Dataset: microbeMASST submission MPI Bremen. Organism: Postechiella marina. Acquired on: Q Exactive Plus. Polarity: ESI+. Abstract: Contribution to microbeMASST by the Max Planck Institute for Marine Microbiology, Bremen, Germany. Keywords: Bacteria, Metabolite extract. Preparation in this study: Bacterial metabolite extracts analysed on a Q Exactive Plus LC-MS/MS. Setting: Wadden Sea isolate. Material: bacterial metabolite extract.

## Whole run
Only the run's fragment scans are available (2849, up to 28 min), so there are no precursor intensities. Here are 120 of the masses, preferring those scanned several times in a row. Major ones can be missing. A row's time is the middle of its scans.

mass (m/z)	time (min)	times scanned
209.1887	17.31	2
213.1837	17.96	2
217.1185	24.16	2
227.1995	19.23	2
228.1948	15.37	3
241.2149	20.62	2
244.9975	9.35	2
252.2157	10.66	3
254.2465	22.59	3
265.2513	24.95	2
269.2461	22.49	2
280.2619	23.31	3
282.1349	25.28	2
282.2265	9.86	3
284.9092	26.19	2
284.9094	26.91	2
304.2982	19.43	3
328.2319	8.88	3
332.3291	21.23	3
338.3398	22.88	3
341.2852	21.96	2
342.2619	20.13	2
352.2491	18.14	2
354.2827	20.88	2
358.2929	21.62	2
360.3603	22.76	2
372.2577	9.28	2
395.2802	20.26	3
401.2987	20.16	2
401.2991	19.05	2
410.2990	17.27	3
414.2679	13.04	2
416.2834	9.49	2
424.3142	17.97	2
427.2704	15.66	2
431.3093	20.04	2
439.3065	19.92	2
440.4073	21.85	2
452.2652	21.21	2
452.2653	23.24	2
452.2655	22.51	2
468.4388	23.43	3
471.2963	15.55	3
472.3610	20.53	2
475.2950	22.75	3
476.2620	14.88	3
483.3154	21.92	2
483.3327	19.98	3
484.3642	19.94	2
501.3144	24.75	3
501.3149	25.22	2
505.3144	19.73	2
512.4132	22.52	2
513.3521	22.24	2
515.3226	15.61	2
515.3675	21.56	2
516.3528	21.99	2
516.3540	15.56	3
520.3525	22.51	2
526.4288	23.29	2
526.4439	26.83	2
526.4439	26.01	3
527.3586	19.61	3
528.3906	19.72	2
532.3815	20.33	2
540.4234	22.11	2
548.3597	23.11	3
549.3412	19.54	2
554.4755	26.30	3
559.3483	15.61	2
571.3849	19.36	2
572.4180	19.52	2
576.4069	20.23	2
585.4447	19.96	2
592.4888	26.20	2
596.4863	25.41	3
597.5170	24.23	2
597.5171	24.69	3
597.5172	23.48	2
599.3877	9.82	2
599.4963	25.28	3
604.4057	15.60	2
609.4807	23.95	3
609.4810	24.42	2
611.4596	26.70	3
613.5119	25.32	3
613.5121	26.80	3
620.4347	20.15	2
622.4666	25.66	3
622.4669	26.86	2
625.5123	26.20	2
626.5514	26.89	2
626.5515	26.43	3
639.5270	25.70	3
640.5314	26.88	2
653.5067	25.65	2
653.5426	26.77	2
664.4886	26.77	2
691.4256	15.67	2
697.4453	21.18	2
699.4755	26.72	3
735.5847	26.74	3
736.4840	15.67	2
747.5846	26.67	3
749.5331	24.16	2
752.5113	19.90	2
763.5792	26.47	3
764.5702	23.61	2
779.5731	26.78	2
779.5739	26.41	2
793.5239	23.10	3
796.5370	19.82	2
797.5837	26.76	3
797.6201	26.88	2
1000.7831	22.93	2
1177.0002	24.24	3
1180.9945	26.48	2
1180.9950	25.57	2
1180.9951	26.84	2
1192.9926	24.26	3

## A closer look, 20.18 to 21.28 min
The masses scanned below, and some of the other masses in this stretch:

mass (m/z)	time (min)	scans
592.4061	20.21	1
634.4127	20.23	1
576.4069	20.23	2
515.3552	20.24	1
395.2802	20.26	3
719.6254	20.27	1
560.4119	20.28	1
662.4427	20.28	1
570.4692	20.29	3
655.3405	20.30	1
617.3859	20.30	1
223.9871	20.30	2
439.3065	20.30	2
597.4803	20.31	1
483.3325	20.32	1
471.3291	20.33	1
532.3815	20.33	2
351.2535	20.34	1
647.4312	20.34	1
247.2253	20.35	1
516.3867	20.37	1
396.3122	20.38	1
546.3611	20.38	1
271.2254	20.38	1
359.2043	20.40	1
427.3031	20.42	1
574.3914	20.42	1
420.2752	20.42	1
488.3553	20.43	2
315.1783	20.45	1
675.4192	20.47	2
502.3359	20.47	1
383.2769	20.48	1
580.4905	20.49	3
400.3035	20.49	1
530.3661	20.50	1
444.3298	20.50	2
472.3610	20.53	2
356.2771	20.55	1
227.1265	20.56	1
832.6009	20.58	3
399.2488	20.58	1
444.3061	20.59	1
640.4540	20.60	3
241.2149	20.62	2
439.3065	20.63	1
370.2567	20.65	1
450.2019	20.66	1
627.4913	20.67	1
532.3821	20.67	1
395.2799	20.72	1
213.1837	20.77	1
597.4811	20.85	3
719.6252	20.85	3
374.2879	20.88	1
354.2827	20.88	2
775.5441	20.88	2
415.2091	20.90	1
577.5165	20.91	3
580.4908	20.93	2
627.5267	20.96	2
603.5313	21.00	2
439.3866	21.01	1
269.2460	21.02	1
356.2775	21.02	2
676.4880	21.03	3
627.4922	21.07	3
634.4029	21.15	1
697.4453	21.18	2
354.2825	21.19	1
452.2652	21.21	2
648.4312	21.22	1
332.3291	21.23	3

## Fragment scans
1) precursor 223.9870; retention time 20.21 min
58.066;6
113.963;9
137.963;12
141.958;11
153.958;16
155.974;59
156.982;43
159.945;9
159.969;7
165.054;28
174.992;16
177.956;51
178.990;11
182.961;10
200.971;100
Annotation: Likely inorganic or metal-containing ion.

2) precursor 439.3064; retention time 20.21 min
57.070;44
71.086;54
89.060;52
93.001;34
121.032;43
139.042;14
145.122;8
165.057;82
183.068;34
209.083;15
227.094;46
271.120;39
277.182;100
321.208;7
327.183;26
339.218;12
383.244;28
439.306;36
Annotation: Candidate ion formulas, none certain: C22H47O6S+, score 0.19. Precursor loses C4H8 to 383.244. Small ions: 89.060 C4H9O2+, 71.086 C5H11+, 57.070 C4H9+.

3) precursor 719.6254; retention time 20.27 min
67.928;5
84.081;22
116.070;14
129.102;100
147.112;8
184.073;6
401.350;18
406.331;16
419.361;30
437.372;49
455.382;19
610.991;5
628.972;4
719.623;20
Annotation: Tentatively CCCCCCCC=CCCCCCCCC(=O)OC(CCCC=CCCCCCCCC)CCCCCCCC(=O)NC(CCCN)C(=O)O or a related isomer (C44H82N2O5, [M+H]+). Class: Carboxylic acids and derivatives.
Assigned peaks:
  719.623 C44H83N2O5+ (precursor)
  455.382 C26H51N2O4+
  437.372 C26H49N2O3+
  419.361 C26H47N2O2+
  406.331 C25H44NO3+
  147.112 C6H15N2O2+
  129.102 C6H13N2O+
  116.070 C5H10NO2+
  84.081 C5H10N+

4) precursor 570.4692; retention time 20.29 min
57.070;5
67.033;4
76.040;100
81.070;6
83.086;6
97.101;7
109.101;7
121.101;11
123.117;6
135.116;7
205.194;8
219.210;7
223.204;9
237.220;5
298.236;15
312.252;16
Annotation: Ion C33H64NO6+, likely [M+H]+ of C33H63NO6; structure open. Class: Carboxylic acids and derivatives.
Assigned peaks:
  312.252 C18H34NO3+
  298.236 C17H32NO3+
  237.220 C16H29O+
  223.204 C15H27O+
  219.210 C16H27+
  205.194 C15H25+
  135.116 C10H15+
  123.117 C9H15+
  121.101 C9H13+
  109.101 C8H13+
  97.101 C7H13+
  83.086 C6H11+
  81.070 C6H9+
  76.040 C2H6NO2+
  57.070 C4H9+

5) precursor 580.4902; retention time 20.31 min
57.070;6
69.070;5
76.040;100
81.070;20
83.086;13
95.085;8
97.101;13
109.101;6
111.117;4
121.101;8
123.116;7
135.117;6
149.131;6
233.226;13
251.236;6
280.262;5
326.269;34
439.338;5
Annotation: Tentatively 2-[9-[(Z)-hexadec-9-enoyl]oxyheptadecanoylamino]acetic acid, CCCCCCC=CCCCCCCCC(=O)OC(CCCCCCCC)CCCCCCCC(=O)NCC(=O)O or a related isomer (C35H65NO5, [M+H]+). Class: Carboxylic acids and derivatives.
Possible structures for C35H65NO5 [M+H]+ (probability):
  2-[9-[(Z)-hexadec-9-enoyl]oxyheptadecanoylamino]acetic acid, CCCCCCC=CCCCCCCCC(=O)OC(CCCCCCCC)CCCCCCCC(=O)NCC(=O)O 0.11
  2-[8-[(Z)-heptadec-9-enoyl]oxyhexadecanoylamino]acetic acid, CCCCCCCC=CCCCCCCCC(=O)OC(CCCCCCCC)CCCCCCC(=O)NCC(=O)O 0.07
  not listed 0.82
Assigned peaks:
  326.269 C19H36NO3+
  280.262 C18H34NO+
  251.236 C17H31O+
  233.226 C17H29+
  149.131 C11H17+
  135.117 C10H15+
  123.116 C9H15+
  121.101 C9H13+
  111.117 C8H15+
  109.101 C8H13+
  97.101 C7H13+
  95.085 C7H11+
  83.086 C6H11+
  81.070 C6H9+
  76.040 C2H6NO2+
  69.070 C5H9+
  57.070 C4H9+

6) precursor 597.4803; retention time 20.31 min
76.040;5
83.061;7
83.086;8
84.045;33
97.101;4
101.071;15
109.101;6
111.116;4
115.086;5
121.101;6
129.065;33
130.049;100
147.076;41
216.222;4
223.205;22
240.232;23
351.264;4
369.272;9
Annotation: Ion C34H65N2O6+, likely [M+H]+ of C34H64N2O6; structure open. Class: Carboxylic acids and derivatives.
Possible structures for C34H64N2O6 [M+H]+ (probability):
  CCCCCCCCCCCCCC(=O)OC(CCCCCCCCCCCC)CC(=O)NC(CCC(N)=O)C(=O)O (in silico) 0.08
  CC(C)CCCCCCCCCCC(=O)OC(CCCCCCCCCC(C)C)CC(=O)NC(CCC(N)=O)C(=O)O (in silico) 0.04
  not listed 0.88
Assigned peaks:
  351.264 C20H35N2O3+
  240.232 C15H30NO+
  223.205 C15H27O+
  147.076 C5H11N2O3+
  130.049 C5H8NO3+
  129.065 C5H9N2O2+
  121.101 C9H13+
  115.086 C5H11N2O+
  111.116 C8H15+
  109.101 C8H13+
  101.071 C4H9N2O+
  97.101 C7H13+
  84.045 C4H6NO+
  83.086 C6H11+
  83.061 C4H7N2+
  76.040 C2H6NO2+

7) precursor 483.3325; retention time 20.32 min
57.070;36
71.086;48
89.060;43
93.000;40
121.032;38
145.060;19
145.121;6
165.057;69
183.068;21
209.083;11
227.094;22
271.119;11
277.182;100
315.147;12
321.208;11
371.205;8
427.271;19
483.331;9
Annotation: Candidate ion formulas, none certain: C26H48N2O4P+, score 0.10; C24H51O7S+, score 0.10. Precursor loses C4H8 to 427.271. Small ions: 145.060 C5H9N2O3+, 89.060 C4H9O2+, 71.086 C5H11+, 57.070 C4H9+.

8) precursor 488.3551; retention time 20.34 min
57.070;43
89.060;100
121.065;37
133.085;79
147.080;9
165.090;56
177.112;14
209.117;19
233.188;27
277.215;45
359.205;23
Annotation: [M+NH4]+ of C26H46O7, probably CC(C)(C)CC(C)(C)c1ccc(OCCOCCOCCOCCOCCOCCO)cc1. Class: Benzene and substituted derivatives.
Possible structures for C26H46O7 [M+NH4]+ (probability):
  CC(C)(C)CC(C)(C)c1ccc(OCCOCCOCCOCCOCCOCCO)cc1 0.77
  not listed 0.23
Assigned peaks:
  359.205 C18H31O7+
  209.117 C12H17O3+
  165.090 C10H13O2+
  147.080 C10H11O+
  121.065 C8H9O+
  57.070 C4H9+

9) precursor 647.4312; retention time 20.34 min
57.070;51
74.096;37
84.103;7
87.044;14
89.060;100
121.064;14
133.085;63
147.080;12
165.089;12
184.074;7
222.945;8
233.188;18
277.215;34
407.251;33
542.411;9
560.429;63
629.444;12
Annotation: Ion C34H63O11+, likely [M+H]+ of C34H62O11; structure open.
Possible structures for C34H62O11 [M+H]+ (probability):
  Oxtoxynol-10, CC(C)(C)CC(C)(C)c1ccc(OCCOCCOCCOCCOCCOCCOCCOCCOCCOCCO)cc1 0.46
  not listed 0.54
Assigned peaks:
  277.215 C18H29O2+
  147.080 C10H11O+
  133.085 C6H13O3+
  121.064 C8H9O+
  89.060 C4H9O2+
  87.044 C4H7O2+
  57.070 C4H9+

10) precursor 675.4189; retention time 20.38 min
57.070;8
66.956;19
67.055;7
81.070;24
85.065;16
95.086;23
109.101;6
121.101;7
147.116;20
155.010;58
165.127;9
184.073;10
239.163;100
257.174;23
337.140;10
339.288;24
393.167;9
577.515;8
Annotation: Candidate ion formulas, none certain: C35H64O10P+, score 0.26. Small ions: 147.116 C11H15+, 121.101 C9H13+, 109.101 C8H13+, 95.086 C7H11+, 85.065 C5H9O+, 81.070 C6H9+, 67.055 C5H7+, 57.070 C4H9+.

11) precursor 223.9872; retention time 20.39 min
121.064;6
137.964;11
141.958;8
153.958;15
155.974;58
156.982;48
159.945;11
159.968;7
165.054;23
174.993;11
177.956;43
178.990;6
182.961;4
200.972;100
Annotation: Likely inorganic or metal-containing ion.

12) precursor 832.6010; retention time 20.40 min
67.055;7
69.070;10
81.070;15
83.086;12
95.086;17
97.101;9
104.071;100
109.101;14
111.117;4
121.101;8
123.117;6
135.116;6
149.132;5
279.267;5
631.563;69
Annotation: Small ions: 135.116 C10H15+, 123.117 C9H15+, 121.101 C9H13+, 109.101 C8H13+, 104.071 C4H10NO2+, 97.101 C7H13+, 95.086 C7H11+, 83.086 C6H11+, 81.070 C6H9+, 69.070 C5H9+, 67.055 C5H7+.

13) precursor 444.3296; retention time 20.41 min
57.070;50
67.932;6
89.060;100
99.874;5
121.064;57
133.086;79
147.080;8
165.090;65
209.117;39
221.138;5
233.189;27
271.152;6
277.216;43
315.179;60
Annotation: [M+NH4]+ of C24H42O6, probably CC(C)(C)CC(C)(C)c1ccc(OCCOCCOCCOCCOCCO)cc1. Class: Benzene and substituted derivatives.
Possible structures for C24H42O6 [M+NH4]+ (probability):
  CC(C)(C)CC(C)(C)c1ccc(OCCOCCOCCOCCOCCO)cc1 0.76
  not listed 0.24
Assigned peaks:
  315.179 C16H27O6+
  271.152 C14H23O5+
  233.189 C16H25O+
  209.117 C12H17O3+
  165.090 C10H13O2+
  147.080 C10H11O+
  121.064 C8H9O+
  57.070 C4H9+

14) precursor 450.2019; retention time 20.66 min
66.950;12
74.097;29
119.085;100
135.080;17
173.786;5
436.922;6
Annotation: Small ions: 135.080 C9H11O+, 119.085 C9H11+, 74.097 C4H12N+.

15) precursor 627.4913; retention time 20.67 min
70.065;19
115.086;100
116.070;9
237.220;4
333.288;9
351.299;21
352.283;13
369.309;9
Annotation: Ion C35H67N2O7+, likely [M+H]+ of C35H66N2O7; structure open. Class: Carboxylic acids and derivatives.
Assigned peaks:
  369.309 C21H41N2O3+
  352.283 C21H38NO3+
  351.299 C21H39N2O2+
  333.288 C21H37N2O+
  237.220 C16H29O+
  116.070 C5H10NO2+
  115.086 C5H11N2O+
  70.065 C4H8N+

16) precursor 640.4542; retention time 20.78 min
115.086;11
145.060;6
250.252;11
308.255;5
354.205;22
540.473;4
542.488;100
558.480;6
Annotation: Ion formula probably C34H67NNaO6S+.
Possible structures for C34H67NO6S [M+Na]+ (probability):
  Flavocristamide A, CC(C)CCCCCCCCCC=CC(O)C(CS(=O)(=O)O)NC(=O)CC(O)CCCCCCCCCCCC(C)C 0.38
  not listed 0.62
Assigned peaks:
  542.488 C34H65NNaO2+ (loss of H2O4S)
  308.255 C17H35NNaO2+
  250.252 C17H32N+

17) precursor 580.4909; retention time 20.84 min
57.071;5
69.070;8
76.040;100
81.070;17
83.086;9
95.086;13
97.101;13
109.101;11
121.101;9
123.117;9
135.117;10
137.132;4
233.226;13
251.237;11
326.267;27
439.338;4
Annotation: Tentatively 2-[9-[(Z)-hexadec-9-enoyl]oxyheptadecanoylamino]acetic acid, CCCCCCC=CCCCCCCCC(=O)OC(CCCCCCCC)CCCCCCCC(=O)NCC(=O)O or a related isomer (C35H65NO5, [M+H]+). Class: Carboxylic acids and derivatives.
Possible structures for C35H65NO5 [M+H]+ (probability):
  2-[9-[(Z)-hexadec-9-enoyl]oxyheptadecanoylamino]acetic acid, CCCCCCC=CCCCCCCCC(=O)OC(CCCCCCCC)CCCCCCCC(=O)NCC(=O)O 0.12
  2-[8-[(Z)-heptadec-9-enoyl]oxyhexadecanoylamino]acetic acid, CCCCCCCC=CCCCCCCCC(=O)OC(CCCCCCCC)CCCCCCC(=O)NCC(=O)O 0.07
  not listed 0.81
Assigned peaks:
  251.237 C17H31O+
  233.226 C17H29+
  137.132 C10H17+
  135.117 C10H15+
  123.117 C9H15+
  121.101 C9H13+
  109.101 C8H13+
  97.101 C7H13+
  95.086 C7H11+
  83.086 C6H11+
  81.070 C6H9+
  76.040 C2H6NO2+
  69.070 C5H9+
  57.071 C4H9+

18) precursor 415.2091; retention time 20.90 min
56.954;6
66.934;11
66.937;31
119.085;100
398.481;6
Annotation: Ion formula probably C24H31O6+.
Assigned peaks:
  119.085 C9H11+

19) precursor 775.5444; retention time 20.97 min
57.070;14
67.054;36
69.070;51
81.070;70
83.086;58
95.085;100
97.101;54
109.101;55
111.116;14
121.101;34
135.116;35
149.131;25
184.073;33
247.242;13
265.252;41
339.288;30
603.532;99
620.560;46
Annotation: Small ions: 135.116 C10H15+, 121.101 C9H13+, 111.116 C8H15+, 109.101 C8H13+, 97.101 C7H13+, 95.085 C7H11+, 83.086 C6H11+, 81.070 C6H9+, 69.070 C5H9+, 67.054 C5H7+, 57.070 C4H9+.

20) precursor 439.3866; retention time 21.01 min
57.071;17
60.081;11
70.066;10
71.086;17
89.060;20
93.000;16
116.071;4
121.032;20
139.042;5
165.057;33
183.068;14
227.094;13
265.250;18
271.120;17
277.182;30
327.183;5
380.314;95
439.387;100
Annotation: Precursor loses C3H9N to 380.314. Small ions: 89.060 C4H9O2+, 71.086 C5H11+, 70.066 C4H8N+, 60.081 C3H10N+.

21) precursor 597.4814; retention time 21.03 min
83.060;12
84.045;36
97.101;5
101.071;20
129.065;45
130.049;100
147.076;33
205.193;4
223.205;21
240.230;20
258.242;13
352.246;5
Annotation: Ion C34H65N2O6+, likely [M+H]+ of C34H64N2O6; structure open. Class: Carboxylic acids and derivatives.
Possible structures for C34H64N2O6 [M+H]+ (probability):
  CCCCCCCCCCCCCC(=O)OC(CCCCCCCCCCCC)CC(=O)NC(CCC(N)=O)C(=O)O (in silico) 0.08
  CC(C)CCCCCCCCCCC(=O)OC(CCCCCCCCCC(C)C)CC(=O)NC(CCC(N)=O)C(=O)O (in silico) 0.04
  not listed 0.88
Assigned peaks:
  258.242 C15H32NO2+
  223.205 C15H27O+
  147.076 C5H11N2O3+
  130.049 C5H8NO3+
  129.065 C5H9N2O2+
  101.071 C4H9N2O+
  97.101 C7H13+
  84.045 C4H6NO+
  83.060 C4H7N2+

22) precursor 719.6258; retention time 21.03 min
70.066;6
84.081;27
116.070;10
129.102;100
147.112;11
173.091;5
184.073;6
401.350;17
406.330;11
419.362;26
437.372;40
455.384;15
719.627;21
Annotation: Tentatively CCCCCCCC=CCCCCCCCC(=O)OC(CCCC=CCCCCCCCC)CCCCCCCC(=O)NC(CCCN)C(=O)O or a related isomer (C44H82N2O5, [M+H]+). Class: Carboxylic acids and derivatives.
Assigned peaks:
  719.627 C44H83N2O5+ (precursor)
  455.384 C26H51N2O4+
  437.372 C26H49N2O3+
  419.362 C26H47N2O2+
  406.330 C25H44NO3+
  401.350 C26H45N2O+
  173.091 C7H13N2O3+
  147.112 C6H15N2O2+
  129.102 C6H13N2O+
  116.070 C5H10NO2+
  84.081 C5H10N+
  70.066 C4H8N+

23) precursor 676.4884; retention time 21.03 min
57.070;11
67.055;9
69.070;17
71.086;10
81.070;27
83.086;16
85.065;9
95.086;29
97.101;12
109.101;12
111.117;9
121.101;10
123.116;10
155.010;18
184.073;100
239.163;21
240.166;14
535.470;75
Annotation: The ion is C36H71NO8P+. Class: Glycerophospholipids.
Assigned peaks:
  535.470 C34H63O4+
  239.163 C14H23O3+
  184.073 C5H15NO4P+
  155.010 C3H8O5P+
  123.116 C9H15+
  121.101 C9H13+
  111.117 C8H15+
  109.101 C8H13+
  97.101 C7H13+
  95.086 C7H11+
  85.065 C5H9O+
  83.086 C6H11+
  81.070 C6H9+
  71.086 C5H11+
  69.070 C5H9+
  67.055 C5H7+
  57.070 C4H9+

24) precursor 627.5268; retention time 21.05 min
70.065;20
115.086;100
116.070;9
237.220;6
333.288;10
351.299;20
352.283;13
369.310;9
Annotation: Ion C36H71N2O6+, likely [M+H]+ of C36H70N2O6; structure open. Class: Carboxylic acids and derivatives.
Assigned peaks:
  369.310 C21H41N2O3+
  352.283 C21H38NO3+
  351.299 C21H39N2O2+
  333.288 C21H37N2O+
  237.220 C16H29O+
  116.070 C5H10NO2+
  115.086 C5H11N2O+
  70.065 C4H8N+

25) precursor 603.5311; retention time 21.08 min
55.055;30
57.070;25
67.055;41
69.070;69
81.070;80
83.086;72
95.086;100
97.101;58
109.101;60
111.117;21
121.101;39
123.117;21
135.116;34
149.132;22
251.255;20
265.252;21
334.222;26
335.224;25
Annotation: Ion C39H71O4+, likely [M+H-H2O]+ of C39H72O5; structure open. Class: Glycerolipids.
Assigned peaks:
  265.252 C18H33O+
  149.132 C11H17+
  135.116 C10H15+
  123.117 C9H15+
  121.101 C9H13+
  111.117 C8H15+
  109.101 C8H13+
  97.101 C7H13+
  95.086 C7H11+
  83.086 C6H11+
  81.070 C6H9+
  69.070 C5H9+
  67.055 C5H7+
  57.070 C4H9+
  55.055 C4H7+

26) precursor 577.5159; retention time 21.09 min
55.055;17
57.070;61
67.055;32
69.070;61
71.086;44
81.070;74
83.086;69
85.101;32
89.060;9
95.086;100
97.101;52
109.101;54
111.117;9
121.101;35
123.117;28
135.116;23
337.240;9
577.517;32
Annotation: Ion formula probably C37H69O4+.
Assigned peaks:
  577.517 C37H69O4+ (precursor)
  135.116 C10H15+
  123.117 C9H15+
  121.101 C9H13+
  111.117 C8H15+
  109.101 C8H13+
  97.101 C7H13+
  95.086 C7H11+
  85.101 C6H13+
  83.086 C6H11+
  81.070 C6H9+
  71.086 C5H11+
  69.070 C5H9+
  67.055 C5H7+
  57.070 C4H9+
  55.055 C4H7+

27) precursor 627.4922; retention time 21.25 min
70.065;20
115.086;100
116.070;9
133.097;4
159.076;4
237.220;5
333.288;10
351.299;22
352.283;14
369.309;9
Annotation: Ion C35H67N2O7+, likely [M+H]+ of C35H66N2O7; structure open. Class: Carboxylic acids and derivatives.
Assigned peaks:
  369.309 C21H41N2O3+
  352.283 C21H38NO3+
  351.299 C21H39N2O2+
  333.288 C21H37N2O+
  237.220 C16H29O+
  159.076 C6H11N2O3+
  133.097 C5H13N2O2+
  116.070 C5H10NO2+
  115.086 C5H11N2O+
  70.065 C4H8N+

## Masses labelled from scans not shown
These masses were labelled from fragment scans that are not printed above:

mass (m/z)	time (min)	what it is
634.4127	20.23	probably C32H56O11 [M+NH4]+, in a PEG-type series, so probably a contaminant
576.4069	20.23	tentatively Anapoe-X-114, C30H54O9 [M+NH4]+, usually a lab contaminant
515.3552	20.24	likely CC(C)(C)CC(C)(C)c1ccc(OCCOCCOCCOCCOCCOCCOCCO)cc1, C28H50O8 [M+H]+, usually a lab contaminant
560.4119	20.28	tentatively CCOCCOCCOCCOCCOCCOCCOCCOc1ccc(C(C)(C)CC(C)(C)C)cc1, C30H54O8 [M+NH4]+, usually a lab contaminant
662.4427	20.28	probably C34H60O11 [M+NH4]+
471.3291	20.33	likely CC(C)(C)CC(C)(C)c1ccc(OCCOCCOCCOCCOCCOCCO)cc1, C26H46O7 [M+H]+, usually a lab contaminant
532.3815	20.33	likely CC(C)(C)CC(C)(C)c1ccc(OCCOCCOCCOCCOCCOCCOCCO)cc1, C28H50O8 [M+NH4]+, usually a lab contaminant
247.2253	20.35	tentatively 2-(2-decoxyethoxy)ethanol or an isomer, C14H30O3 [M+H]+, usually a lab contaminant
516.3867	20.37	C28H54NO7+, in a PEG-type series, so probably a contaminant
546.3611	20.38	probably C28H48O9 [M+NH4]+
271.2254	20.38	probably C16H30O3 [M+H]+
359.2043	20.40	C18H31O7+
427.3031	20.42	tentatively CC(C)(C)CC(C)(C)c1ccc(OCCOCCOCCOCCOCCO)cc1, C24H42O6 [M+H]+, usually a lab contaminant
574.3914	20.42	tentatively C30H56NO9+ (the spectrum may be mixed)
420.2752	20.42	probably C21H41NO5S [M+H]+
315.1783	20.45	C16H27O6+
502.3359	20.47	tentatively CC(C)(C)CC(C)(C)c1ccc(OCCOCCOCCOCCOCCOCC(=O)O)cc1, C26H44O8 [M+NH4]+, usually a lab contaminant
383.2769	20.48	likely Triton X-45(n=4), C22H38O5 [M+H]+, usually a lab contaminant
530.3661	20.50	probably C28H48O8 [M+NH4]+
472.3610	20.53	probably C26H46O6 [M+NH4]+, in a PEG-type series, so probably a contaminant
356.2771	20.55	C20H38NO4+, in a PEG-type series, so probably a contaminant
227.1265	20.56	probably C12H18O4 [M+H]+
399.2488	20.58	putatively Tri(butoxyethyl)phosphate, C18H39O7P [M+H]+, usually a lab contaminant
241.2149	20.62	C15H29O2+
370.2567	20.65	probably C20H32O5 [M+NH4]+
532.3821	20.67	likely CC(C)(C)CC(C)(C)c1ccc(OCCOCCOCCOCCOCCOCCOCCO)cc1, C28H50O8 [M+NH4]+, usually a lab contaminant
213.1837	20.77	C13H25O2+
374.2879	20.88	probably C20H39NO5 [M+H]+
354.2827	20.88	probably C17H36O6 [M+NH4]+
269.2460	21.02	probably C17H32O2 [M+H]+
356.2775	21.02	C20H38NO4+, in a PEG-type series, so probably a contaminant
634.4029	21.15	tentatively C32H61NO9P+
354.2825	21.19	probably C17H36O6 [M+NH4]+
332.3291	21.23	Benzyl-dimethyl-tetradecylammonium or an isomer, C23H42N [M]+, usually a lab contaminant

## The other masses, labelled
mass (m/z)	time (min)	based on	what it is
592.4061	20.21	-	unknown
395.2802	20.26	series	probably a PEG-type polymer or detergent, one of a series with steps of C2H4O
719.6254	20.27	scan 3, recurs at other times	tentatively CCCCCCCC=CCCCCCCCC(=O)OC(CCCC=CCCCCCCCC)CCCCCCCC(=O)NC(CCCN)C(=O)O or an isomer, C44H82N2O5 [M+H]+ (perhaps background, or a peak's tail)
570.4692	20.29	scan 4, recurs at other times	probably C33H63NO6 [M+H]+ (perhaps background, or a peak's tail)
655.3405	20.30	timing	probably [M+K]+ of the molecule that gives 634.4127 (C32H56O11), in a PEG-type series, so probably a contaminant
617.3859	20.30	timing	probably [M+H]+ of the molecule that gives 634.4127 (C32H56O11), in a PEG-type series, so probably a contaminant
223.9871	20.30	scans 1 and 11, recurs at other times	probably an inorganic or metal-containing ion (perhaps background, or a peak's tail)
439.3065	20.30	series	probably a PEG-type polymer or detergent, one of a series with steps of C2H4O
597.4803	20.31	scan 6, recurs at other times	probably C34H64N2O6 [M+H]+ (perhaps background, or a peak's tail)
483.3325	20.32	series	probably a PEG-type polymer or detergent, one of a series with steps of C2H4O
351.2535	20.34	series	probably a PEG-type polymer or detergent, one of a series with steps of C2H4O
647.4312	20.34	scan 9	probably C34H62O11 [M+H]+, in a PEG-type series, so probably a contaminant
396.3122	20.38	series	probably a PEG-type polymer or detergent, one of a series with steps of C2H4O
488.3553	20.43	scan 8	likely CC(C)(C)CC(C)(C)c1ccc(OCCOCCOCCOCCOCCOCCO)cc1, C26H46O7 [M+NH4]+, usually a lab contaminant
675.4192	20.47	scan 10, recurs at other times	unknown (perhaps background, or a peak's tail)
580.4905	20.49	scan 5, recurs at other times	tentatively 2-[9-[(Z)-hexadec-9-enoyl]oxyheptadecanoylamino]acetic acid or an isomer, C35H65NO5 [M+H]+ (perhaps background, or a peak's tail)
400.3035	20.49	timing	probably [M+NH4]+ of the molecule that gives 383.2769 (likely Triton X-45(n=4)), usually a lab contaminant
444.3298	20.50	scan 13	likely CC(C)(C)CC(C)(C)c1ccc(OCCOCCOCCOCCOCCO)cc1, C24H42O6 [M+NH4]+, usually a lab contaminant
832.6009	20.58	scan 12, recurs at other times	unknown (perhaps background, or a peak's tail)
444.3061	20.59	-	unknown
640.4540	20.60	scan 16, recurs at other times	tentatively C34H67NNaO6S+ (perhaps background, or a peak's tail)
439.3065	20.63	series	probably a PEG-type polymer or detergent, one of a series with steps of C2H4O
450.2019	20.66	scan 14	unknown
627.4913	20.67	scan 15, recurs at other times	probably C35H66N2O7 [M+H]+ (perhaps background, or a peak's tail)
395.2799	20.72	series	probably a PEG-type polymer or detergent, one of a series with steps of C2H4O
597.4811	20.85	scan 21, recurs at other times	probably C34H64N2O6 [M+H]+ (perhaps background, or a peak's tail)
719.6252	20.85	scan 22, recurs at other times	tentatively CCCCCCCC=CCCCCCCCC(=O)OC(CCCC=CCCCCCCCC)CCCCCCCC(=O)NC(CCCN)C(=O)O or an isomer, C44H82N2O5 [M+H]+ (perhaps background, or a peak's tail)
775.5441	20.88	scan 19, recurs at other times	unknown (perhaps background, or a peak's tail)
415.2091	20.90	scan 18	tentatively C24H31O6+
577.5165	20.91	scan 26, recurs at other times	tentatively C37H69O4+ (perhaps background, or a peak's tail)
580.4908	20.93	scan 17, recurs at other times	tentatively 2-[9-[(Z)-hexadec-9-enoyl]oxyheptadecanoylamino]acetic acid or an isomer, C35H65NO5 [M+H]+ (perhaps background, or a peak's tail)
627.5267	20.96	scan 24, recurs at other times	probably C36H70N2O6 [M+H]+ (perhaps background, or a peak's tail)
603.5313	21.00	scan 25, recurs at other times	probably C39H72O5 [M+H-H2O]+ (perhaps background, or a peak's tail)
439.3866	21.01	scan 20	unknown
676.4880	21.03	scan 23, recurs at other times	C36H71NO8P+ (perhaps background, or a peak's tail)
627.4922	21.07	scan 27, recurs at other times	probably C35H66N2O7 [M+H]+ (perhaps background, or a peak's tail)
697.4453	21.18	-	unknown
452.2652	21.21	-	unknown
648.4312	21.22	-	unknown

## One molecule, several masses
- At 20.23 min, 3 masses probably come from one molecule, C32H56O11, in a PEG-type series, so probably a contaminant: 634.4127 [M+NH4]+, 617.3859 [M+H]+ and 655.3405 [M+K]+.
- At 20.48 min, 2 masses probably come from one molecule, likely Triton X-45(n=4) (C22H38O5), usually a lab contaminant: 383.2769 [M+H]+ and 400.3035 [M+NH4]+.